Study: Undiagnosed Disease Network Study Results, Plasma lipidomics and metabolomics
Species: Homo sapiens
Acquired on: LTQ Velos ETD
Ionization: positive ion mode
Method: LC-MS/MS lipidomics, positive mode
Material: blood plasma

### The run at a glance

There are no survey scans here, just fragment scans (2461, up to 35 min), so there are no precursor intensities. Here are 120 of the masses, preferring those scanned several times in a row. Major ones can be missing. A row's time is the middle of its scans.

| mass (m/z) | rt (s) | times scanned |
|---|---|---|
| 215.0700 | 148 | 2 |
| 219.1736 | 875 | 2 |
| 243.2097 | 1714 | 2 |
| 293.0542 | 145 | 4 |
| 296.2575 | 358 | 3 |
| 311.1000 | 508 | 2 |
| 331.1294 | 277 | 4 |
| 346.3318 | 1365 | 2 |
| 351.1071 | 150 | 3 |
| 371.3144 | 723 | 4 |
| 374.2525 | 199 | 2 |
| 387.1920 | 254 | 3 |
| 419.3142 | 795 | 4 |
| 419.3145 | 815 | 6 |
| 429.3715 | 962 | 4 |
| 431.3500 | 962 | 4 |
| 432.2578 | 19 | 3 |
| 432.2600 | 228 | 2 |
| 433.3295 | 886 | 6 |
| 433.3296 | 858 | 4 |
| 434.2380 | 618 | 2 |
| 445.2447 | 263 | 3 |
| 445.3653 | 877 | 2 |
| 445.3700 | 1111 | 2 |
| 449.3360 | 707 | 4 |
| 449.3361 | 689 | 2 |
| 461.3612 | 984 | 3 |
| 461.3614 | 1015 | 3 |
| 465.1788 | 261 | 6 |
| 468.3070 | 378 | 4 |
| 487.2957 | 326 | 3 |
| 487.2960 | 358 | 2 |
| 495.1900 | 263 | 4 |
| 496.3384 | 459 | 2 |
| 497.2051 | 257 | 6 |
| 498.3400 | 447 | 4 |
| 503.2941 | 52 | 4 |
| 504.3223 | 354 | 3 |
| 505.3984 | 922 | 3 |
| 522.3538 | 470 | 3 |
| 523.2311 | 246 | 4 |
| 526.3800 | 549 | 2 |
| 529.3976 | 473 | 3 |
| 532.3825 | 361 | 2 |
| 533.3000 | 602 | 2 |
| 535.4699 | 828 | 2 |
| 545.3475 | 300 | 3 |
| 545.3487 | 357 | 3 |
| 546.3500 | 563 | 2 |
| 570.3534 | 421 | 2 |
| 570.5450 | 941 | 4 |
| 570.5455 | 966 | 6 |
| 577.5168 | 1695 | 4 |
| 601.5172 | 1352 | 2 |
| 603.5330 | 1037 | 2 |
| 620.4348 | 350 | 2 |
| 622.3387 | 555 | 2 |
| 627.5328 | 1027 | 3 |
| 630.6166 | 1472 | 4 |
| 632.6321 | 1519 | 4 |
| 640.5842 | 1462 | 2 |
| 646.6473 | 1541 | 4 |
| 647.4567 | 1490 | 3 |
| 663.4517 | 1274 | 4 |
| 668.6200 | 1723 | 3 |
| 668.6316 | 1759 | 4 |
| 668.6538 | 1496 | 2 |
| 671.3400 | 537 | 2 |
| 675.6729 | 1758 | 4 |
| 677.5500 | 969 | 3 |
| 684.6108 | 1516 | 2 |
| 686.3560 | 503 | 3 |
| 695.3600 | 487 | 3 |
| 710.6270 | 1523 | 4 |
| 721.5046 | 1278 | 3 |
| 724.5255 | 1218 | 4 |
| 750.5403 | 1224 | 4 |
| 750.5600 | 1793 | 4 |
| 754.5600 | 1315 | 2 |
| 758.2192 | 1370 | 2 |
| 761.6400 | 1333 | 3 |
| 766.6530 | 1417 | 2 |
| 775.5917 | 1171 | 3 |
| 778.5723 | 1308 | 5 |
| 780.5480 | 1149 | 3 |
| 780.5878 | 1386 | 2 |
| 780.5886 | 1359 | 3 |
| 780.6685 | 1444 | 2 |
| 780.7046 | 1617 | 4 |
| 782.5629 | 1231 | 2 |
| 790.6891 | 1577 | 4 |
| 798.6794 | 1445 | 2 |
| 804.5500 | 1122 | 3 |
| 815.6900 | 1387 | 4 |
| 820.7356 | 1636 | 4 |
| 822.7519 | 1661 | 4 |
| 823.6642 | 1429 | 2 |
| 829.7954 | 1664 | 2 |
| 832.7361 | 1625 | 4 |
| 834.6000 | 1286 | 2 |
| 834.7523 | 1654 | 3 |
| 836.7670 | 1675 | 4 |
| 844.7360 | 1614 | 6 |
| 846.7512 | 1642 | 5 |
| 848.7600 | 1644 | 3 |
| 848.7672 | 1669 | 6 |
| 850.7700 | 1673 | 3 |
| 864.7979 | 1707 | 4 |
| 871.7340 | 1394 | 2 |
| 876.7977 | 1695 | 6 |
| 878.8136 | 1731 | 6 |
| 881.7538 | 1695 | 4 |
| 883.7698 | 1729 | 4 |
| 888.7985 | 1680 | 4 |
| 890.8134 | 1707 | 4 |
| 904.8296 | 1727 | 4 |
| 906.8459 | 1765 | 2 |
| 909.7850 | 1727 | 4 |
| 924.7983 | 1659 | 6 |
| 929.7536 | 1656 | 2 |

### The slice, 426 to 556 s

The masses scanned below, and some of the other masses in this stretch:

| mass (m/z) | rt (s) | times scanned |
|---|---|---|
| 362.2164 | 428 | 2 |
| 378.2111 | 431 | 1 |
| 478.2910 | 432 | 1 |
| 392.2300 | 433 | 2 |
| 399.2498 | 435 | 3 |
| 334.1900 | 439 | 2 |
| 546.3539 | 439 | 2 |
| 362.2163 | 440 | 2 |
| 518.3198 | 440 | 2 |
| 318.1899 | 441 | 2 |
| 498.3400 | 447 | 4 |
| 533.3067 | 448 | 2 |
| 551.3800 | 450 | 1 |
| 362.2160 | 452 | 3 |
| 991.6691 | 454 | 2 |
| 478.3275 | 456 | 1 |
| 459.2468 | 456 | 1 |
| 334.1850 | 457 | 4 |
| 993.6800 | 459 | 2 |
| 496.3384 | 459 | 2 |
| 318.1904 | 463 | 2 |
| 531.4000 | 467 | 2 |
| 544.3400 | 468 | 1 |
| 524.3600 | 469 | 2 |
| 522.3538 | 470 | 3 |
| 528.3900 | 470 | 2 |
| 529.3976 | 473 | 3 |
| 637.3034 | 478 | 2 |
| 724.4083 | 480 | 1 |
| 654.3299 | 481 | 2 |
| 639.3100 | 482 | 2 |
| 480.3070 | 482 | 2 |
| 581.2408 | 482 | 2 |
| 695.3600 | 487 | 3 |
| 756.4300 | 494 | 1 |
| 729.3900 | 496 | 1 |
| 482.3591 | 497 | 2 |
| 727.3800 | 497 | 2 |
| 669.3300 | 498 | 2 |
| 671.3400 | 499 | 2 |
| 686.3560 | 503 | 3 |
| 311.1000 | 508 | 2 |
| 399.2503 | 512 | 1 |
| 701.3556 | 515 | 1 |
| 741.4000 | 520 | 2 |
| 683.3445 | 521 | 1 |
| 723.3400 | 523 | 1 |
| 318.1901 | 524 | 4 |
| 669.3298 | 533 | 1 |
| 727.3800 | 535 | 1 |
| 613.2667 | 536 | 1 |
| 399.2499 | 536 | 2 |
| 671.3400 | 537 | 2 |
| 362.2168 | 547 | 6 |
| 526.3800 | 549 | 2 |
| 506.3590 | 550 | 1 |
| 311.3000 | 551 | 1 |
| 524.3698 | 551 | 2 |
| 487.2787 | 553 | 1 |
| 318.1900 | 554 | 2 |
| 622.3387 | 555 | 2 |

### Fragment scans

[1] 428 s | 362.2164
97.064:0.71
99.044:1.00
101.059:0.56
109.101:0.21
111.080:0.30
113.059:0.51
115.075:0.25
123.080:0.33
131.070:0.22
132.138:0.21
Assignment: Composition C17H32NO7+; not identified further. Estimated probability 0.97.
Peaks:
- 97.064 = C6H9O+
- 99.044 = C5H7O2+
- 101.059 = C5H9O2+
- 109.101 = C8H13+
- 111.080 = C7H11O+
- 113.059 = C6H9O2+
- 115.075 = C6H11O2+
- 123.080 = C8H11O+
- 131.070 = C6H11O3+

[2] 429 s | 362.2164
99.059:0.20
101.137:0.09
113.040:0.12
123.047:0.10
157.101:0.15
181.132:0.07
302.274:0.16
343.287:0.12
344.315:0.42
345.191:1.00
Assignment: Ion C17H32NO7+, likely [M+NH4]+ of C17H28O7; structure open. This scan alone may not settle the call. Estimated probability 0.75.
Peaks:
- 157.101 = C12H13+
- 345.191 = C17H29O7+ (NH3 lost)

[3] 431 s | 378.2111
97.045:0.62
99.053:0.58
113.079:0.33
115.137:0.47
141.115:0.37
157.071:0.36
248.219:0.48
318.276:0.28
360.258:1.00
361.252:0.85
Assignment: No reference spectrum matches. Formula: undetermined.

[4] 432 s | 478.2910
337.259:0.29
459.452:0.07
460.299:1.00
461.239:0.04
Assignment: Composition C23H45NO7P+; not identified further. This scan alone may not settle the call. Much of the strong signal is not assigned to this ion.

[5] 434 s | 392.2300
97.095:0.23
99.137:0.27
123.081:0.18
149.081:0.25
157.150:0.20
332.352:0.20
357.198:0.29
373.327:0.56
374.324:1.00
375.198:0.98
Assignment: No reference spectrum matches. Formula: undetermined.

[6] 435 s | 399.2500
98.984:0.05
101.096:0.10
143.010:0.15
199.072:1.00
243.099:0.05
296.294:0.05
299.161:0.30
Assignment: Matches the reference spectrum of Tri(butoxyethyl)phosphate. Formula C18H39O7P, ion [M+H]+, structure CCCCOCCOP(=O)(OCCOCCCC)OCCOCCCC.
Peaks:
- 98.984 = H4O4P+
- 101.096 = C6H13O+ from *CCOCCCC
- 143.010 = C2H8O5P+
- 199.072 = C6H16O5P+
- 243.099 = C8H20O6P+
- 299.161 = C12H28O6P+ from *OP(=O)(OCCOCCCC)OCCOCCCC

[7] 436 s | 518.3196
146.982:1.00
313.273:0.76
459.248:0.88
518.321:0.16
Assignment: Tentatively the lipid LPC 16:0 (C24H50NO7P, [M+Na]+). Estimated probability 0.64.
Peaks:
- 146.982 = C2H5NaO4P+
- 313.273 = C19H37O3+
- 459.248 = C21H41NaO7P+ (C3H9N lost)
- 518.321 = precursor

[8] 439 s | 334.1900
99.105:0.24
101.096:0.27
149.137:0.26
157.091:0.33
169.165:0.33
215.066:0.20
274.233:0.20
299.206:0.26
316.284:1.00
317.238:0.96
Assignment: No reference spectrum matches. Formula: undetermined. Small ions: 101.096 C6H13O+.

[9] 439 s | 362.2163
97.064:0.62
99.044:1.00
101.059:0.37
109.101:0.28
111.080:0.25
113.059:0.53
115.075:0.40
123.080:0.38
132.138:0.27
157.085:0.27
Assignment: Composition C17H32NO7+; not identified further. Estimated probability 0.97.
Peaks:
- 97.064 = C6H9O+
- 99.044 = C5H7O2+
- 101.059 = C5H9O2+
- 109.101 = C8H13+
- 111.080 = C7H11O+
- 113.059 = C6H9O2+
- 115.075 = C6H11O2+
- 123.080 = C8H11O+
- 157.085 = C8H13O3+

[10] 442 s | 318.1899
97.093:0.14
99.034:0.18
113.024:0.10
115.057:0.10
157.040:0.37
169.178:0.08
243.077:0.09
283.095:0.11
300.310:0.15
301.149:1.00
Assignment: Composition C15H28NO6+; not identified further. This scan alone may not settle the call.

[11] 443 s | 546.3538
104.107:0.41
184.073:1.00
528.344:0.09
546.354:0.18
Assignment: Level 3: LPC 20:3 | C28H52NO7P | [M+H]+.
Peaks:
- 104.107 = C5H14NO+
- 184.073 = C5H15NO4P+
- 528.344 = C28H51NO6P+ (H2O lost)
- 546.354 = precursor

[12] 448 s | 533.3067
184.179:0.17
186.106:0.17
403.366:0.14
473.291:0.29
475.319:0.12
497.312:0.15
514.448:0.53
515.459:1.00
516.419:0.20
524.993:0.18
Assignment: Tentative composition C28H46NaO8+. Much of the strong signal is not assigned to this ion.

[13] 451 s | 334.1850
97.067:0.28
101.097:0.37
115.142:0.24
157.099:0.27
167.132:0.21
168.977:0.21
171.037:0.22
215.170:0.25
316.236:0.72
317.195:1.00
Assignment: Composition C15H28NO7+; not identified further. This scan alone may not settle the call.

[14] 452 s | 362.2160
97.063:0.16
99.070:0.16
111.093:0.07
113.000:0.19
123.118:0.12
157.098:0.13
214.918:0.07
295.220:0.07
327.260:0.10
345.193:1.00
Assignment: Composition C17H32NO7+; not identified further. This scan alone may not settle the call.

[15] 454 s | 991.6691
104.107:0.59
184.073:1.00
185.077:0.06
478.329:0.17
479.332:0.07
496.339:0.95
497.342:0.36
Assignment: Composition C48H101N2O14P2+; not identified further. Estimated probability 0.98.
Peaks:
- 104.107 = C5H14NO+
- 184.073 = C5H15NO4P+

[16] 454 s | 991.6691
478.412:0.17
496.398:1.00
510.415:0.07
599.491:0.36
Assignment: Composition C48H101N2O14P2+; not identified further. This scan alone may not settle the call. Estimated probability 0.96.
Peaks:
- 496.398 = C29H54NO5+
- 510.415 = C30H56NO5+

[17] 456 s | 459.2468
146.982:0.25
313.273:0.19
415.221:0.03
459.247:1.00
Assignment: Tentatively C=COP(=O)(O)OCC(O)COC(=O)CCCCCCCCCCCCCCC or a related isomer (C21H41O7P, [M+Na]+). Estimated probability 0.51.
Possible structures for C21H41O7P [M+Na]+ (probability):
- C=COP(=O)(O)OCC(O)COC(=O)CCCCCCCCCCCCCCC, p=25%
- CCCCCCCCCCCCCCCC(=O)OCC(O)COP1(=O)OCCO1 (in silico), p=10%
- none of these, p=65%
Peaks:
- 146.982 = C2H5NaO4P+
- 313.273 = C19H37O3+
- 415.221 = C19H37NaO6P+ (C2H4O lost)
- 459.247 = precursor

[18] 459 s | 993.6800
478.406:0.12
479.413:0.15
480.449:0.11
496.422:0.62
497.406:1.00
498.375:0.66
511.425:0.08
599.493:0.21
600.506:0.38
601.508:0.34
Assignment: Tentative composition C48H101N2O14P2+. What was isolated is the M+2 isotope of that ion. Estimated probability 0.52.

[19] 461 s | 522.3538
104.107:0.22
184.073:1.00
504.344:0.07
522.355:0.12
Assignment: Fragments are those of a lysophosphatidylcholine. Mass fits LPC 18:1, C26H52NO7P, as [M+H]+.
Peaks:
- 104.107 = C5H14NO+
- 184.073 = C5H15NO4P+
- 504.344 = C26H51NO6P+ (H2O lost)
- 522.355 = precursor

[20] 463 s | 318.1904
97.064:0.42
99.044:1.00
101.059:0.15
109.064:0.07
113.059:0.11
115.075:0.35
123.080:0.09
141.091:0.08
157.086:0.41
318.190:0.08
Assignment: Composition C15H28NO6+; not identified further. Estimated probability 0.99.
Peaks:
- 97.064 = C6H9O+
- 99.044 = C5H7O2+
- 101.059 = C5H9O2+
- 109.064 = C7H9O+
- 113.059 = C6H9O2+
- 115.075 = C6H11O2+
- 123.080 = C8H11O+
- 141.091 = C8H13O2+
- 157.086 = C8H13O3+
- 318.190 = precursor

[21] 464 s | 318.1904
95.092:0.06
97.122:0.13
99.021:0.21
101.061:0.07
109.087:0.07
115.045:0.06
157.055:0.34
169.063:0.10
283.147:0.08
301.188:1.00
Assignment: Composition C15H28NO6+; not identified further. This scan alone may not settle the call. Estimated probability 0.97.

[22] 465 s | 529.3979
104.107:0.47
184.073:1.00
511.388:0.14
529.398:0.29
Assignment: Formula only (level 4): ion C32H53N2O4+; adduct uncertain.
Peaks:
- 104.107 = C5H14NO+
- 511.388 = C32H51N2O3+ (H2O lost)
- 529.398 = precursor

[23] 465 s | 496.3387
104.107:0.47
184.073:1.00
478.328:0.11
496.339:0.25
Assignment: Level 3: LPC 16:0 | C24H50NO7P | [M+H]+.
Peaks:
- 104.107 = C5H14NO+
- 184.073 = C5H15NO4P+
- 478.328 = C24H49NO6P+ (H2O lost)
- 496.339 = precursor

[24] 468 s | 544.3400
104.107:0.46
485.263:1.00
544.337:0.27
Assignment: Tentative composition C28H51NO7P+.

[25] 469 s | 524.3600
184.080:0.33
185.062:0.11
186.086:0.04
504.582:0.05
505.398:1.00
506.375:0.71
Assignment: Composition C26H53NO7P+; not identified further. What was isolated is the M+2 isotope of that ion.

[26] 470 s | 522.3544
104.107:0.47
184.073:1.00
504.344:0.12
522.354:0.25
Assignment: Level 3: LPC 18:1 | C26H52NO7P | [M+H]+.
Peaks:
- 104.107 = C5H14NO+
- 184.073 = C5H15NO4P+
- 504.344 = C26H51NO6P+ (H2O lost)
- 522.354 = precursor

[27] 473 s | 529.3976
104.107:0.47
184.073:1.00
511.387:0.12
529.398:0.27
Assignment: The ion is best explained as C32H53N2O4+.
Peaks:
- 104.107 = C5H14NO+
- 511.387 = C32H51N2O3+ (H2O lost)
- 529.398 = precursor

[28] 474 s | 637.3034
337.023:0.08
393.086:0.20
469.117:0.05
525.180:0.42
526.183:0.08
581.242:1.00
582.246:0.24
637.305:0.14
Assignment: Tentative composition C33H51O8P2+. Estimated probability 0.58.
Possible structures for C33H50O8P2 [M+H]+ (probability):
- CC(C)(C)c1ccc(OP2(=O)OCC3(CO2)COP(=O)(Oc2ccc(C(C)(C)C)cc2C(C)(C)C)OC3)c(C(C)(C)C)c1, p=47%
- none of these, p=53%
Peaks:
- 337.023 = C11H15O8P2+
- 393.086 = C15H23O8P2+
- 469.117 = C21H27O8P2+
- 525.180 = C25H35O8P2+
- 581.242 = C29H43O8P2+ (C4H8 lost)
- 637.305 = precursor

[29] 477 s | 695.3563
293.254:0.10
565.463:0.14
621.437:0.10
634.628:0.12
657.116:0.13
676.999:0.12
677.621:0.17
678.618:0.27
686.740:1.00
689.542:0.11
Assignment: Tentative composition C35H57N2O8P2+. This ion alone may not settle the call. Much of the strong signal is not assigned to this ion.

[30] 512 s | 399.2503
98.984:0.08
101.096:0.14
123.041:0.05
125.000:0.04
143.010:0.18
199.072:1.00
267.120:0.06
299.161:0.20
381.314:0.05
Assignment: Tentative: Tri(butoxyethyl)phosphate (C18H39O7P, [M+H]+), CCCCOCCOP(=O)(OCCOCCCC)OCCOCCCC, or a close isomer.
Peaks:
- 98.984 = H4O4P+
- 101.096 = C6H13O+
- 125.000 = C2H6O4P+
- 143.010 = C2H8O5P+
- 199.072 = C6H16O5P+
- 299.161 = C12H28O6P+

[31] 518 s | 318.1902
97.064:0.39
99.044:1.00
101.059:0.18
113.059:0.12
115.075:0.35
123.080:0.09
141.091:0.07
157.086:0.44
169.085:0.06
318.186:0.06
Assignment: Ion C15H28NO6+, likely [M+NH4]+ of C15H24O6; structure open. Estimated probability 0.93.
Peaks:
- 97.064 = C6H9O+
- 99.044 = C5H7O2+
- 101.059 = C5H9O2+
- 113.059 = C6H9O2+
- 115.075 = C6H11O2+
- 123.080 = C8H11O+
- 141.091 = C8H13O2+
- 157.086 = C8H13O3+
- 169.085 = C9H13O3+

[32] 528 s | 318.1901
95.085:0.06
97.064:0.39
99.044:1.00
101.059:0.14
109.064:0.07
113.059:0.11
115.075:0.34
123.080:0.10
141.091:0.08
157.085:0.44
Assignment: Composition C15H28NO6+; not identified further. Estimated probability 0.98.
Peaks:
- 95.085 = C7H11+
- 97.064 = C6H9O+
- 99.044 = C5H7O2+
- 101.059 = C5H9O2+
- 109.064 = C7H9O+
- 113.059 = C6H9O2+
- 115.075 = C6H11O2+
- 123.080 = C8H11O+
- 141.091 = C8H13O2+
- 157.085 = C8H13O3+

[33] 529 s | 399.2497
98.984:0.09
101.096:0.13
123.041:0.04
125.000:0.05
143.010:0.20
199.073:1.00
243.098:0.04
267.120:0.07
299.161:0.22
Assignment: Formula C18H39O7P, ion [M+H]+. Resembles Tri(butoxyethyl)phosphate (CCCCOCCOP(=O)(OCCOCCCC)OCCOCCCC) but not peak for peak; possibly an isomer.
Peaks:
- 98.984 = H4O4P+
- 101.096 = C6H13O+
- 125.000 = C2H6O4P+
- 143.010 = C2H8O5P+
- 199.073 = C6H16O5P+
- 243.098 = C8H20O6P+
- 299.161 = C12H28O6P+

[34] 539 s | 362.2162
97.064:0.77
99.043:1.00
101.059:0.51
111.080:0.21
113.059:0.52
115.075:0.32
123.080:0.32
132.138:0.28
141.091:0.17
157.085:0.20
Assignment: Composition C17H32NO7+; not identified further. Estimated probability 0.97.
Peaks:
- 97.064 = C6H9O+
- 99.043 = C5H7O2+
- 101.059 = C5H9O2+
- 111.080 = C7H11O+
- 113.059 = C6H9O2+
- 115.075 = C6H11O2+
- 123.080 = C8H11O+
- 141.091 = C8H13O2+
- 157.085 = C8H13O3+

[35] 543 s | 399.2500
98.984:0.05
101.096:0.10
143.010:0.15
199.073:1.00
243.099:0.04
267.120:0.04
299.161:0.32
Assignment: Formula C18H39O7P, ion [M+H]+. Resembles Tri(butoxyethyl)phosphate (CCCCOCCOP(=O)(OCCOCCCC)OCCOCCCC) but not peak for peak; possibly an isomer.
Peaks:
- 98.984 = H4O4P+
- 101.096 = C6H13O+
- 143.010 = C2H8O5P+
- 199.073 = C6H16O5P+
- 243.099 = C8H20O6P+
- 299.161 = C12H28O6P+

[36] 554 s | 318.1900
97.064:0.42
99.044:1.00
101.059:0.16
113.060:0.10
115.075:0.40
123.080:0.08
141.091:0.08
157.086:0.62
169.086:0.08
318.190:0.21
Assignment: Composition C15H28NO6+; not identified further. Estimated probability 0.99.
Peaks:
- 97.064 = C6H9O+
- 99.044 = C5H7O2+
- 101.059 = C5H9O2+
- 113.060 = C6H9O2+
- 115.075 = C6H11O2+
- 123.080 = C8H11O+
- 141.091 = C8H13O2+
- 157.086 = C8H13O3+
- 169.086 = C9H13O3+
- 318.190 = precursor

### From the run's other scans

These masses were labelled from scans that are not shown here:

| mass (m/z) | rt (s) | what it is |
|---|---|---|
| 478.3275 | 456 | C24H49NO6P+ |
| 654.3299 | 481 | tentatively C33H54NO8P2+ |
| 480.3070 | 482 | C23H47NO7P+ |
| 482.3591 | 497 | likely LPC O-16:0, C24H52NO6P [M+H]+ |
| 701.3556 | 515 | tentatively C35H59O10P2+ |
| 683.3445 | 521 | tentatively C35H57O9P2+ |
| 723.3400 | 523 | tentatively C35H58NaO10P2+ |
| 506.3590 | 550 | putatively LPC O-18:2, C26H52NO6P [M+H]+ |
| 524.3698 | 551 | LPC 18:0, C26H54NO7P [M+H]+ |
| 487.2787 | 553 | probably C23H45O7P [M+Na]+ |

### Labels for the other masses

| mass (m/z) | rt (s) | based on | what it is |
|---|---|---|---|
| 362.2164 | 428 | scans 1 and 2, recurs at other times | probably C17H28O7 [M+NH4]+ (perhaps background, or a peak's tail) |
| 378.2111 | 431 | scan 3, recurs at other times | unassigned (perhaps background, or a peak's tail) |
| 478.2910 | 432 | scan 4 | probably C23H45NO7P+ (the spectrum may be mixed) |
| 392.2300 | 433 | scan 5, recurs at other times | unassigned (perhaps background, or a peak's tail) |
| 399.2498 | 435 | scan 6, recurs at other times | putatively Tri(butoxyethyl)phosphate, C18H39O7P [M+H]+, usually a lab contaminant (perhaps background, or a peak's tail) |
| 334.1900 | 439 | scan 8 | unassigned |
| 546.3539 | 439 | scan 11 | LPC 20:3, C28H52NO7P [M+H]+ |
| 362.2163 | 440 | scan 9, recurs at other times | C17H32NO7+ (perhaps background, or a peak's tail) |
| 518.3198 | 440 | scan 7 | tentatively LPC 16:0, C24H50NO7P [M+Na]+ |
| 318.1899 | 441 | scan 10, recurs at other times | probably C15H28NO6+ (perhaps background, or a peak's tail) |
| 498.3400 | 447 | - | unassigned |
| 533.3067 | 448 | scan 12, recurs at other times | tentatively C28H46NaO8+ (the spectrum may be mixed) (perhaps background, or a peak's tail) |
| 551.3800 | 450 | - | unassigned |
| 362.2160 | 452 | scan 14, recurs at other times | probably C17H32NO7+ (perhaps background, or a peak's tail) |
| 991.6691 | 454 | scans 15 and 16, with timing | probably [2M+H]+ of the molecule that gives 496.3384 (LPC 16:0) |
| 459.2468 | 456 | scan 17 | tentatively C=COP(=O)(O)OCC(O)COC(=O)CCCCCCCCCCCCCCC or an isomer, C21H41O7P [M+Na]+ |
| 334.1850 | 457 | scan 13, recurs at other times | probably C15H28NO7+ (perhaps background, or a peak's tail) |
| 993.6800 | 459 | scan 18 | perhaps an isotope peak of C48H101N2O14P2+ |
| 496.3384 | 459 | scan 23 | LPC 16:0, C24H50NO7P [M+H]+ |
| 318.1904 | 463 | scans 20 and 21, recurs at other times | C15H28NO6+ (perhaps background, or a peak's tail) |
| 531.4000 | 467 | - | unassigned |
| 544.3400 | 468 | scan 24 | tentatively C28H51NO7P+ |
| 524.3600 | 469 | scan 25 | perhaps an isotope peak of C26H53NO7P+ |
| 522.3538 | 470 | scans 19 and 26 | LPC 18:1, C26H52NO7P [M+H]+ |
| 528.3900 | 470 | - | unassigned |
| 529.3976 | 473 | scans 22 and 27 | C32H53N2O4+ |
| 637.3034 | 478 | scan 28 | tentatively C33H51O8P2+ |
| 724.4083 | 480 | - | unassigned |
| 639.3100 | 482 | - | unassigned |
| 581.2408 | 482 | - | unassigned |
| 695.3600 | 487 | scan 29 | tentatively C35H57N2O8P2+ (the spectrum may be mixed) |
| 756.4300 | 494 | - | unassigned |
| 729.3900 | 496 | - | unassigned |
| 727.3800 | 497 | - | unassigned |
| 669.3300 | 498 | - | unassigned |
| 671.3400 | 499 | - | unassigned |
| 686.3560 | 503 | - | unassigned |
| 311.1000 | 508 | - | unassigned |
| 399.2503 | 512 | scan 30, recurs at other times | tentatively Tri(butoxyethyl)phosphate or an isomer, C18H39O7P [M+H]+, usually a lab contaminant (perhaps background, or a peak's tail) |
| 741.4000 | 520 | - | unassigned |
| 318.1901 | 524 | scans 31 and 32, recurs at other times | probably C15H24O6 [M+NH4]+ (perhaps background, or a peak's tail) |
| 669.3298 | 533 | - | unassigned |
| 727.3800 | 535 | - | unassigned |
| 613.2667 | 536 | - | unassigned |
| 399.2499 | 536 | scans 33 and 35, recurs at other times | tentatively Tri(butoxyethyl)phosphate or an isomer, C18H39O7P [M+H]+, usually a lab contaminant (perhaps background, or a peak's tail) |
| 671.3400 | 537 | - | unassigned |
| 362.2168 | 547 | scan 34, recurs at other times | C17H32NO7+ (perhaps background, or a peak's tail) |
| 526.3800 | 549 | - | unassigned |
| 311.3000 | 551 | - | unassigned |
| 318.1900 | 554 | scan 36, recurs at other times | C15H28NO6+ (perhaps background, or a peak's tail) |
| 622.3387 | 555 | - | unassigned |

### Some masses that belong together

- At 459 s, 2 masses probably come from one molecule, LPC 16:0 (C24H50NO7P): 496.3384 [M+H]+ and 991.6691 [2M+H]+.